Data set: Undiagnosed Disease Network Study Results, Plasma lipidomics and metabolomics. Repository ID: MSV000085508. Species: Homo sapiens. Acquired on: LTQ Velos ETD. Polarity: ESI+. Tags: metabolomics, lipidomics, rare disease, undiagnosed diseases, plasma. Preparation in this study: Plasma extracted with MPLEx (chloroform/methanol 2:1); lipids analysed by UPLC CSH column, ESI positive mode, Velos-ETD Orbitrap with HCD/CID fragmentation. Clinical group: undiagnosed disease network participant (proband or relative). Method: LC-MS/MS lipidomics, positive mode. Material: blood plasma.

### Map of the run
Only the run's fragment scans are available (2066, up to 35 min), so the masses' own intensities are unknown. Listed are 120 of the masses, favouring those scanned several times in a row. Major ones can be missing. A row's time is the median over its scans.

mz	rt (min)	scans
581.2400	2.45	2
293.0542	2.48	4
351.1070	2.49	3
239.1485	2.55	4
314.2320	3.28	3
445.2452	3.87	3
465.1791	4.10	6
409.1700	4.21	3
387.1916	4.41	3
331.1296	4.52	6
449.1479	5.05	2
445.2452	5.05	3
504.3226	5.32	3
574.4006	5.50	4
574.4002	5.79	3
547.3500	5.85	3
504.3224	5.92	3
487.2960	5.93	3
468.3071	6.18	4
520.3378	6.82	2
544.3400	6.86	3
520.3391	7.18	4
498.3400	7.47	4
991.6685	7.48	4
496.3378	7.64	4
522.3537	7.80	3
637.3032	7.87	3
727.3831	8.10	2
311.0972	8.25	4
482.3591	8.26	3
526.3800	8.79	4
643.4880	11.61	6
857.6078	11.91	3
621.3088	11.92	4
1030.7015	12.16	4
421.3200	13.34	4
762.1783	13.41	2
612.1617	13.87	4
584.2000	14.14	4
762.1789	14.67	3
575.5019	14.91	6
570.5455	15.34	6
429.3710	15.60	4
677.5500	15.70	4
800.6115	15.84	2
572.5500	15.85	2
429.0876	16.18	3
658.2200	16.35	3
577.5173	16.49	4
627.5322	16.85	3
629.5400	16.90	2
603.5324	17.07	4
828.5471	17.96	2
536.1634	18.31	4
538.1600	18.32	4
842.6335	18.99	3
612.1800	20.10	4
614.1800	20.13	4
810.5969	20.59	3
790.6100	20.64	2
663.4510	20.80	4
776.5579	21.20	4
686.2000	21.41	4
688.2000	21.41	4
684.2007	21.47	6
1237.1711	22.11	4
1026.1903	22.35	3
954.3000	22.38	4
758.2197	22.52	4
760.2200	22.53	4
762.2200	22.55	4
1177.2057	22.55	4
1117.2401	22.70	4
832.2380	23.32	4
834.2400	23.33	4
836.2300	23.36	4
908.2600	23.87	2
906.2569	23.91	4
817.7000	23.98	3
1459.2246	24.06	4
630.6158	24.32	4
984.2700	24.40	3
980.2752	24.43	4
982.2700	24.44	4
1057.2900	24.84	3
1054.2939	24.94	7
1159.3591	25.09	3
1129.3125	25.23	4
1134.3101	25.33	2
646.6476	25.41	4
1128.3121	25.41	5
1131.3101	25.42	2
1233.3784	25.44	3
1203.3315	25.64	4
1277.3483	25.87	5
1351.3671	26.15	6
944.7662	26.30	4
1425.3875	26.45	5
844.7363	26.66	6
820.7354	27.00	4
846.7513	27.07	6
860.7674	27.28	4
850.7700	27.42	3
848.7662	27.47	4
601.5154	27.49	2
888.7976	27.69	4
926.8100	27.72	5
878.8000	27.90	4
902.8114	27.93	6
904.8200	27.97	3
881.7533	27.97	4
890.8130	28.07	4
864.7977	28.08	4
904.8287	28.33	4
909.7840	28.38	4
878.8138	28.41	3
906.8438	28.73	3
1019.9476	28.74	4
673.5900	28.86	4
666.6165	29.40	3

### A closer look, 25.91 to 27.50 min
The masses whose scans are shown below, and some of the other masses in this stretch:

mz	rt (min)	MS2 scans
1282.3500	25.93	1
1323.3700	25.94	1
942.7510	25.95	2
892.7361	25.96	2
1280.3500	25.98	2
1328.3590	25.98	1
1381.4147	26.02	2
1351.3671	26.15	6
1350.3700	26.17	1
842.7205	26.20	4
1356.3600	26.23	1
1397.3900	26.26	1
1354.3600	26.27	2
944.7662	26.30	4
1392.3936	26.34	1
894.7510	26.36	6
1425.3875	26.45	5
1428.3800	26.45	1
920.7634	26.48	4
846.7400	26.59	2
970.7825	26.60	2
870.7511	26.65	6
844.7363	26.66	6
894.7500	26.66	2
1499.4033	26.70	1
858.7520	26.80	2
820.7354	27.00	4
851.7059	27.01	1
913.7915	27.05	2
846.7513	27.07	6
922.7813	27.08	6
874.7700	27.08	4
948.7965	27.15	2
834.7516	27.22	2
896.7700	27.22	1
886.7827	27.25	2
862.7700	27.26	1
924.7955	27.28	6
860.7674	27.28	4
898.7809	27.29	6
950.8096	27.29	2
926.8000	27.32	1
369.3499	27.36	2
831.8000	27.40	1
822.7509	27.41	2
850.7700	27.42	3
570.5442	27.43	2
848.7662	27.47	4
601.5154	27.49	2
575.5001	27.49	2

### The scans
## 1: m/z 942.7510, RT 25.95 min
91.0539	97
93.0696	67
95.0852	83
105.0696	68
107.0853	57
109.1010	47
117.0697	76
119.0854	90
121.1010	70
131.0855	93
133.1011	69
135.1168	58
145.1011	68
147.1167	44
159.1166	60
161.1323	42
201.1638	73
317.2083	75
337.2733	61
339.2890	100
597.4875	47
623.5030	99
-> [M+NH4]+ of TG 58:11, C61H96O6 (rule-based lipid annotation).
Fragment ions:
91.0539 C7H7+
93.0696 C7H9+
95.0852 C7H11+
105.0696 C8H9+
107.0853 C8H11+
109.1010 C8H13+
117.0697 C9H9+
119.0854 C9H11+
121.1010 C9H13+
131.0855 C10H11+
133.1011 C10H13+
135.1168 C10H15+
145.1011 C11H13+
147.1167 C11H15+
159.1166 C12H15+
161.1323 C12H17+
201.1638 C15H21+
337.2733 C21H37O3+
339.2890 C21H39O3+
597.4875 C39H65O4+
623.5030 C41H67O4+

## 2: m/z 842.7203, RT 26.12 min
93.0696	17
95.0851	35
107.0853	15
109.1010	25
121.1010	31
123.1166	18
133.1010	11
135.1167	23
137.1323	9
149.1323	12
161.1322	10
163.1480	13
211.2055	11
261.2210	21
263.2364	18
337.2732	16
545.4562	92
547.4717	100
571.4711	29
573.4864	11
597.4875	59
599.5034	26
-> [M+NH4]+ of TG 50:5, C53H92O6 (rule-based lipid annotation).
Fragment ions:
93.0696 C7H9+
95.0851 C7H11+
107.0853 C8H11+
109.1010 C8H13+
121.1010 C9H13+
123.1166 C9H15+
133.1010 C10H13+
135.1167 C10H15+
137.1323 C10H17+
149.1323 C11H17+
161.1322 C12H17+
163.1480 C12H19+
211.2055 C14H27O+
261.2210 C18H29O+
263.2364 C18H31O+
337.2732 C21H37O3+
545.4562 C35H61O4+
547.4717 C35H63O4+
571.4711 C37H63O4+
573.4864 C37H65O4+
597.4875 C39H65O4+
599.5034 C39H67O4+

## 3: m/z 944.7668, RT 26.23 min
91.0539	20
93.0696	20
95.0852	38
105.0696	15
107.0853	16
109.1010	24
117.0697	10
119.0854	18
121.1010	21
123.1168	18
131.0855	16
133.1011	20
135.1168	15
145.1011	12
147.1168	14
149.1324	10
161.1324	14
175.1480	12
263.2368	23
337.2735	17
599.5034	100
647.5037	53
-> Level 3: TG 58:10 | C61H98O6 | [M+NH4]+. Only the total of carbons and double bonds is known.
Fragment ions:
91.0539 C7H7+
93.0696 C7H9+
95.0852 C7H11+
105.0696 C8H9+
107.0853 C8H11+
109.1010 C8H13+
117.0697 C9H9+
119.0854 C9H11+
121.1010 C9H13+
123.1168 C9H15+
131.0855 C10H11+
133.1011 C10H13+
135.1168 C10H15+
145.1011 C11H13+
147.1168 C11H15+
149.1324 C11H17+
161.1324 C12H17+
175.1480 C13H19+
263.2368 C18H31O+
337.2735 C21H37O3+
599.5034 C39H67O4+
647.5037 C43H67O4+

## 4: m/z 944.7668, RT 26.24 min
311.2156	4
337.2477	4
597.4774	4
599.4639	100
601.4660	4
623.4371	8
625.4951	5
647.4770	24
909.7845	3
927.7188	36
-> Likely formula C61H98O6 ([M+NH4]+, ion C61H102NO6+). Likely class: Glycerolipids.
Fragment ions:
599.4639 C38H63O5+
625.4951 C44H65O2+

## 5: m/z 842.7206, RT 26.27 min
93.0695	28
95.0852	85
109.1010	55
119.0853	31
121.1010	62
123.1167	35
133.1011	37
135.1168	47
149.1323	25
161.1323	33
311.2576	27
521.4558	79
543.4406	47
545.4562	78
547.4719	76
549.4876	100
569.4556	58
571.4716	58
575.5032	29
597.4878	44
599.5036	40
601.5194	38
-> [M+NH4]+ of TG 50:5, C53H92O6 (rule-based lipid annotation).
Fragment ions:
93.0695 C7H9+
95.0852 C7H11+
109.1010 C8H13+
119.0853 C9H11+
121.1010 C9H13+
123.1167 C9H15+
133.1011 C10H13+
135.1168 C10H15+
149.1323 C11H17+
161.1323 C12H17+
311.2576 C19H35O3+
521.4558 C33H61O4+
543.4406 C35H59O4+
545.4562 C35H61O4+
547.4719 C35H63O4+
549.4876 C35H65O4+
569.4556 C37H61O4+
571.4716 C37H63O4+
575.5032 C37H67O4+
597.4878 C39H65O4+
599.5036 C39H67O4+
601.5194 C39H69O4+

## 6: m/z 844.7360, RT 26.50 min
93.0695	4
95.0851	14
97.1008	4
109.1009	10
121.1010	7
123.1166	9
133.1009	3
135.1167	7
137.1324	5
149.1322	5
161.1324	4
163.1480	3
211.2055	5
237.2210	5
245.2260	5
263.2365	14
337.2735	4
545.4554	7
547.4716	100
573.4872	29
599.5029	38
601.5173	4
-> [M+NH4]+ of TG 50:4, C53H94O6 (rule-based lipid annotation).
Fragment ions:
95.0851 C7H11+
109.1009 C8H13+
121.1010 C9H13+
123.1166 C9H15+
135.1167 C10H15+
137.1324 C10H17+
149.1322 C11H17+
211.2055 C14H27O+
237.2210 C16H29O+
245.2260 C18H29+
263.2365 C18H31O+
545.4554 C35H61O4+
547.4716 C35H63O4+
573.4872 C37H65O4+
599.5029 C39H67O4+

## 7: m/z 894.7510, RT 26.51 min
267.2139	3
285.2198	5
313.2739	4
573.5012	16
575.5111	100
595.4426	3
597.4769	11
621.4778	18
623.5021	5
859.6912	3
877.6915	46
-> Ion formula C57H100NO6+; adduct and structure open. Likely class: Glycerolipids.
Fragment ions:
285.2198 C20H29O+
573.5012 C41H65O+
597.4769 C38H63NO4+•
623.5021 C41H67O4+

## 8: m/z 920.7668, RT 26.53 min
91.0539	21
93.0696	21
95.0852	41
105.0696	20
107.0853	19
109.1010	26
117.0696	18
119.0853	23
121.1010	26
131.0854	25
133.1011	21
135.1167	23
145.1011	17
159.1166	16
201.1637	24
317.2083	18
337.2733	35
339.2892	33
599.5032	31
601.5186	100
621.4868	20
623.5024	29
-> [M+NH4]+ of TG 56:8, C59H98O6 (rule-based lipid annotation).
Fragment ions:
91.0539 C7H7+
93.0696 C7H9+
95.0852 C7H11+
105.0696 C8H9+
107.0853 C8H11+
109.1010 C8H13+
117.0696 C9H9+
119.0853 C9H11+
121.1010 C9H13+
131.0854 C10H11+
133.1011 C10H13+
135.1167 C10H15+
145.1011 C11H13+
159.1166 C12H15+
201.1637 C15H21+
337.2733 C21H37O3+
339.2892 C21H39O3+
599.5032 C39H67O4+
601.5186 C39H69O4+
621.4868 C41H65O4+
623.5024 C41H67O4+

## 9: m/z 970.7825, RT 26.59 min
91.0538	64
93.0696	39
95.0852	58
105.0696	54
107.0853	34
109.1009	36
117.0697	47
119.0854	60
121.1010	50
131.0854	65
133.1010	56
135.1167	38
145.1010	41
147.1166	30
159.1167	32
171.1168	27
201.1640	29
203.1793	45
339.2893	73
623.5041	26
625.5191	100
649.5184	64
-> Level 3: TG 60:11 | C63H100O6 | [M+NH4]+. Only the total of carbons and double bonds is known.
Fragment ions:
91.0538 C7H7+
93.0696 C7H9+
95.0852 C7H11+
105.0696 C8H9+
107.0853 C8H11+
109.1009 C8H13+
117.0697 C9H9+
119.0854 C9H11+
121.1010 C9H13+
131.0854 C10H11+
133.1010 C10H13+
135.1167 C10H15+
145.1010 C11H13+
147.1166 C11H15+
159.1167 C12H15+
171.1168 C13H15+
201.1640 C15H21+
203.1793 C15H23+
339.2893 C21H39O3+
623.5041 C41H67O4+
625.5191 C41H69O4+
649.5184 C43H69O4+

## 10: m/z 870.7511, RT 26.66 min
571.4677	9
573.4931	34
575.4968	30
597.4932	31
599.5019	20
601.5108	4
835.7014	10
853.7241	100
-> Ion formula C55H100NO6+; adduct and structure open.
Fragment ions:
599.5019 C39H67O4+
853.7241 C55H97O6+ (loss of NH3)

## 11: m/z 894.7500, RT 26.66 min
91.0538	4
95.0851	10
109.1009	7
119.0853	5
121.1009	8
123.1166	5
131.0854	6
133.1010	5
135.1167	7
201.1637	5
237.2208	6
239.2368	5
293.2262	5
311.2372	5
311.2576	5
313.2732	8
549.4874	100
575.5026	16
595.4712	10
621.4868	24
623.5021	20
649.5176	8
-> triacylglycerol; TG 54:7; C57H96O6; [M+NH4]+. Sum composition; the individual chains are not resolved.
Fragment ions:
91.0538 C7H7+
95.0851 C7H11+
109.1009 C8H13+
119.0853 C9H11+
121.1009 C9H13+
123.1166 C9H15+
131.0854 C10H11+
133.1010 C10H13+
135.1167 C10H15+
201.1637 C15H21+
237.2208 C16H29O+
239.2368 C16H31O+
293.2262 C22H29+
311.2372 C22H31O+
311.2576 C19H35O3+
313.2732 C19H37O3+
549.4874 C35H65O4+
575.5026 C37H67O4+
595.4712 C39H63O4+
621.4868 C41H65O4+
623.5021 C41H67O4+
649.5176 C43H69O4+

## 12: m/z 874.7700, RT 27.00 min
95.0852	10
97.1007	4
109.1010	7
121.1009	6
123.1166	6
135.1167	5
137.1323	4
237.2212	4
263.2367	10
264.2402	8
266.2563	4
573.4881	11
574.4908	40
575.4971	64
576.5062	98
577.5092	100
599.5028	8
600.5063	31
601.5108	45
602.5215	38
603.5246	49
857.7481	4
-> Ion formula C55H102NO6+; adduct and structure open. The selected precursor is its M+2 isotope peak.

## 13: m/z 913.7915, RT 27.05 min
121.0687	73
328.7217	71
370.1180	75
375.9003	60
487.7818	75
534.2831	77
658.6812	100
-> Ion formula probably C57H105N2O6+. Another ion of the same compound would help confirm this.

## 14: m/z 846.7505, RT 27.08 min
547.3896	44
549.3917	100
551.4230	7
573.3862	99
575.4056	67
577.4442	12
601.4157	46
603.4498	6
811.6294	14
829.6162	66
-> Ion formula probably C53H100NO6+. A better scan would help confirm this. Some main peaks are unassigned, so the spectrum may be mixed.

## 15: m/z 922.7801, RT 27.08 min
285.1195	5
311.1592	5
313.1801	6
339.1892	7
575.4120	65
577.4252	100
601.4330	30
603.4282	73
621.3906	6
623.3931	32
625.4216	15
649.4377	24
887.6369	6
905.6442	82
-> Ion formula probably C59H104NO6+. Some main peaks are unassigned, so the spectrum may be mixed.

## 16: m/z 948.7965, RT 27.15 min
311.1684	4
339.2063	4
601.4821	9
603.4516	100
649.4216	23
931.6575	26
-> Ion formula C61H106NO6+; adduct and structure open. A better scan would help confirm this.

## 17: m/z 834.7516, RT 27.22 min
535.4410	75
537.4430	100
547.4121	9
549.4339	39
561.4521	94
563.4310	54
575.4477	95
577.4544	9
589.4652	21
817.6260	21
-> Ion formula C52H100NO6+; adduct and structure open. A better scan would help confirm this. Some main peaks are unassigned, so the spectrum may be mixed.

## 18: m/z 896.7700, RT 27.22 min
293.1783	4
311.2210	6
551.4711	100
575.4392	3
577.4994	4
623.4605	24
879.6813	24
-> Ion formula probably C57H102NO6+.
Fragment ions:
311.2210 C18H31O4+
551.4711 C37H61NO2+•

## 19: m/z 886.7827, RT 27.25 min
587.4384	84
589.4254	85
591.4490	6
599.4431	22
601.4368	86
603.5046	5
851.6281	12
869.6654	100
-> Ion formula probably C56H104NO6+. Some main peaks are unassigned, so the spectrum may be mixed.

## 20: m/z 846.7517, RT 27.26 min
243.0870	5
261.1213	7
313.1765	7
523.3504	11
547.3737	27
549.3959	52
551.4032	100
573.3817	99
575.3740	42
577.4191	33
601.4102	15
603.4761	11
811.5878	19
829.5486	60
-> Ion formula C53H100NO6+; adduct and structure open. A better scan would help confirm this. Some main peaks are unassigned, so the spectrum may be mixed.

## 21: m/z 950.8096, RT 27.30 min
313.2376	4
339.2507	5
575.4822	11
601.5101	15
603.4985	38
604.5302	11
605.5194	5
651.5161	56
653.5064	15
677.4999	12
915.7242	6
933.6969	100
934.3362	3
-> Ion formula probably C61H108NO6+. A better scan would help confirm this.

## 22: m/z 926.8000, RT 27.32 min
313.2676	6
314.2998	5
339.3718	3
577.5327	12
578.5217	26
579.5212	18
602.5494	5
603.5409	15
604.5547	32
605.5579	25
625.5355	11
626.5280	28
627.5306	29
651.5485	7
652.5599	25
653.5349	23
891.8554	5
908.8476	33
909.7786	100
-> Ion formula probably C59H106NO6+. The selected precursor is its M+2 isotope peak.

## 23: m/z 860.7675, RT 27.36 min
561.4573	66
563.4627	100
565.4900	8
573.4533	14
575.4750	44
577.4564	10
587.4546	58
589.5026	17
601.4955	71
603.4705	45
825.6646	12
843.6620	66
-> Ion formula C54H102NO6+; adduct and structure open. A better scan would help confirm this. Some main peaks are unassigned, so the spectrum may be mixed.

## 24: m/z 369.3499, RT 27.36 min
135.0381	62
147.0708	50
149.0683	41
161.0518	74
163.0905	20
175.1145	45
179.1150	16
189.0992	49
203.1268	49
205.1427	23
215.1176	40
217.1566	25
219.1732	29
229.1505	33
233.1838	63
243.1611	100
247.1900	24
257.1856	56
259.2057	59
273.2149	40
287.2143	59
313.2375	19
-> Ion formula C27H45+; adduct and structure open. A better scan would help confirm this. Some main peaks are unassigned, so the spectrum may be mixed.

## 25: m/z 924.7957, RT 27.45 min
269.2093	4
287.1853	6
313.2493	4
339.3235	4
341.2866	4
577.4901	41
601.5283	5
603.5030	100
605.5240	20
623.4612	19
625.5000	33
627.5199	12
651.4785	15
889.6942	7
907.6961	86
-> Ion formula probably C59H106NO6+.

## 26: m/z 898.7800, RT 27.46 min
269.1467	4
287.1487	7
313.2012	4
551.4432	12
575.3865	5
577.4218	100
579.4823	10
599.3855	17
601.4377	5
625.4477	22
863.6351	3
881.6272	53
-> Ion formula probably C57H104NO6+. Some main peaks are unassigned, so the spectrum may be mixed.

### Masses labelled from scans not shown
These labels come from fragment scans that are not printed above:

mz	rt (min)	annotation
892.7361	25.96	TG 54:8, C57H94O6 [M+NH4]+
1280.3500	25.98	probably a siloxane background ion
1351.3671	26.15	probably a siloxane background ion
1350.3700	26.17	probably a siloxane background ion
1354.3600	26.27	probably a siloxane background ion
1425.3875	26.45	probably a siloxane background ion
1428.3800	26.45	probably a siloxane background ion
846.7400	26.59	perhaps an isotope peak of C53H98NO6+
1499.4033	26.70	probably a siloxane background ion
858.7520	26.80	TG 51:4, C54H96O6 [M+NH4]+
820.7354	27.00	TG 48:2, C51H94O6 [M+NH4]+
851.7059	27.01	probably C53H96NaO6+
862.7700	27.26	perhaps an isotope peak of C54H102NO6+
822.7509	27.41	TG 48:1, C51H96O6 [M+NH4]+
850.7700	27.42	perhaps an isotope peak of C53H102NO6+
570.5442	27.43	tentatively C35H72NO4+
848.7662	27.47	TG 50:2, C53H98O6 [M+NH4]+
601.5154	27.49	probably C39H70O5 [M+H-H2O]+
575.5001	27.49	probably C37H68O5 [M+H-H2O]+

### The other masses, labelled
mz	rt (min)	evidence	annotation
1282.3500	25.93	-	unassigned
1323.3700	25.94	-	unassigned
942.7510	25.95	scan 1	TG 58:11, C61H96O6 [M+NH4]+
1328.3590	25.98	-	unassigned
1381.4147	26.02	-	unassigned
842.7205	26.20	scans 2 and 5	TG 50:5, C53H92O6 [M+NH4]+
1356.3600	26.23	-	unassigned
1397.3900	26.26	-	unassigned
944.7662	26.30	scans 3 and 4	TG 58:10, C61H98O6 [M+NH4]+
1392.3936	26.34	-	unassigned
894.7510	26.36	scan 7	C57H100NO6+
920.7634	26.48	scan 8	TG 56:8, C59H98O6 [M+NH4]+
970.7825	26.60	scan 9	TG 60:11, C63H100O6 [M+NH4]+
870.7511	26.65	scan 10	C55H100NO6+
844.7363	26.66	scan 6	TG 50:4, C53H94O6 [M+NH4]+
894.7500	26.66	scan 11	TG 54:7, C57H96O6 [M+NH4]+
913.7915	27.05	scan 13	tentatively C57H105N2O6+
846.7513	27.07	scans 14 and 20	tentatively C53H100NO6+ (the spectrum may be mixed)
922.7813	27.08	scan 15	tentatively C59H104NO6+ (the spectrum may be mixed)
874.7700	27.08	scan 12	perhaps an isotope peak of C55H102NO6+
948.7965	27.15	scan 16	probably C61H106NO6+
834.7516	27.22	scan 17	probably C52H100NO6+ (the spectrum may be mixed)
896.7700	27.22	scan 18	tentatively C57H102NO6+
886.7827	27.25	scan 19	tentatively C56H104NO6+ (the spectrum may be mixed)
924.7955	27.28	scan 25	tentatively C59H106NO6+
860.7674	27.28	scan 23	probably C54H102NO6+ (the spectrum may be mixed)
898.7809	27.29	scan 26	tentatively C57H104NO6+ (the spectrum may be mixed)
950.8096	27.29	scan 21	tentatively C61H108NO6+
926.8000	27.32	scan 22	perhaps an isotope peak of C59H106NO6+
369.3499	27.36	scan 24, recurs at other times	probably C27H45+ (the spectrum may be mixed) (perhaps background, or a peak's tail)
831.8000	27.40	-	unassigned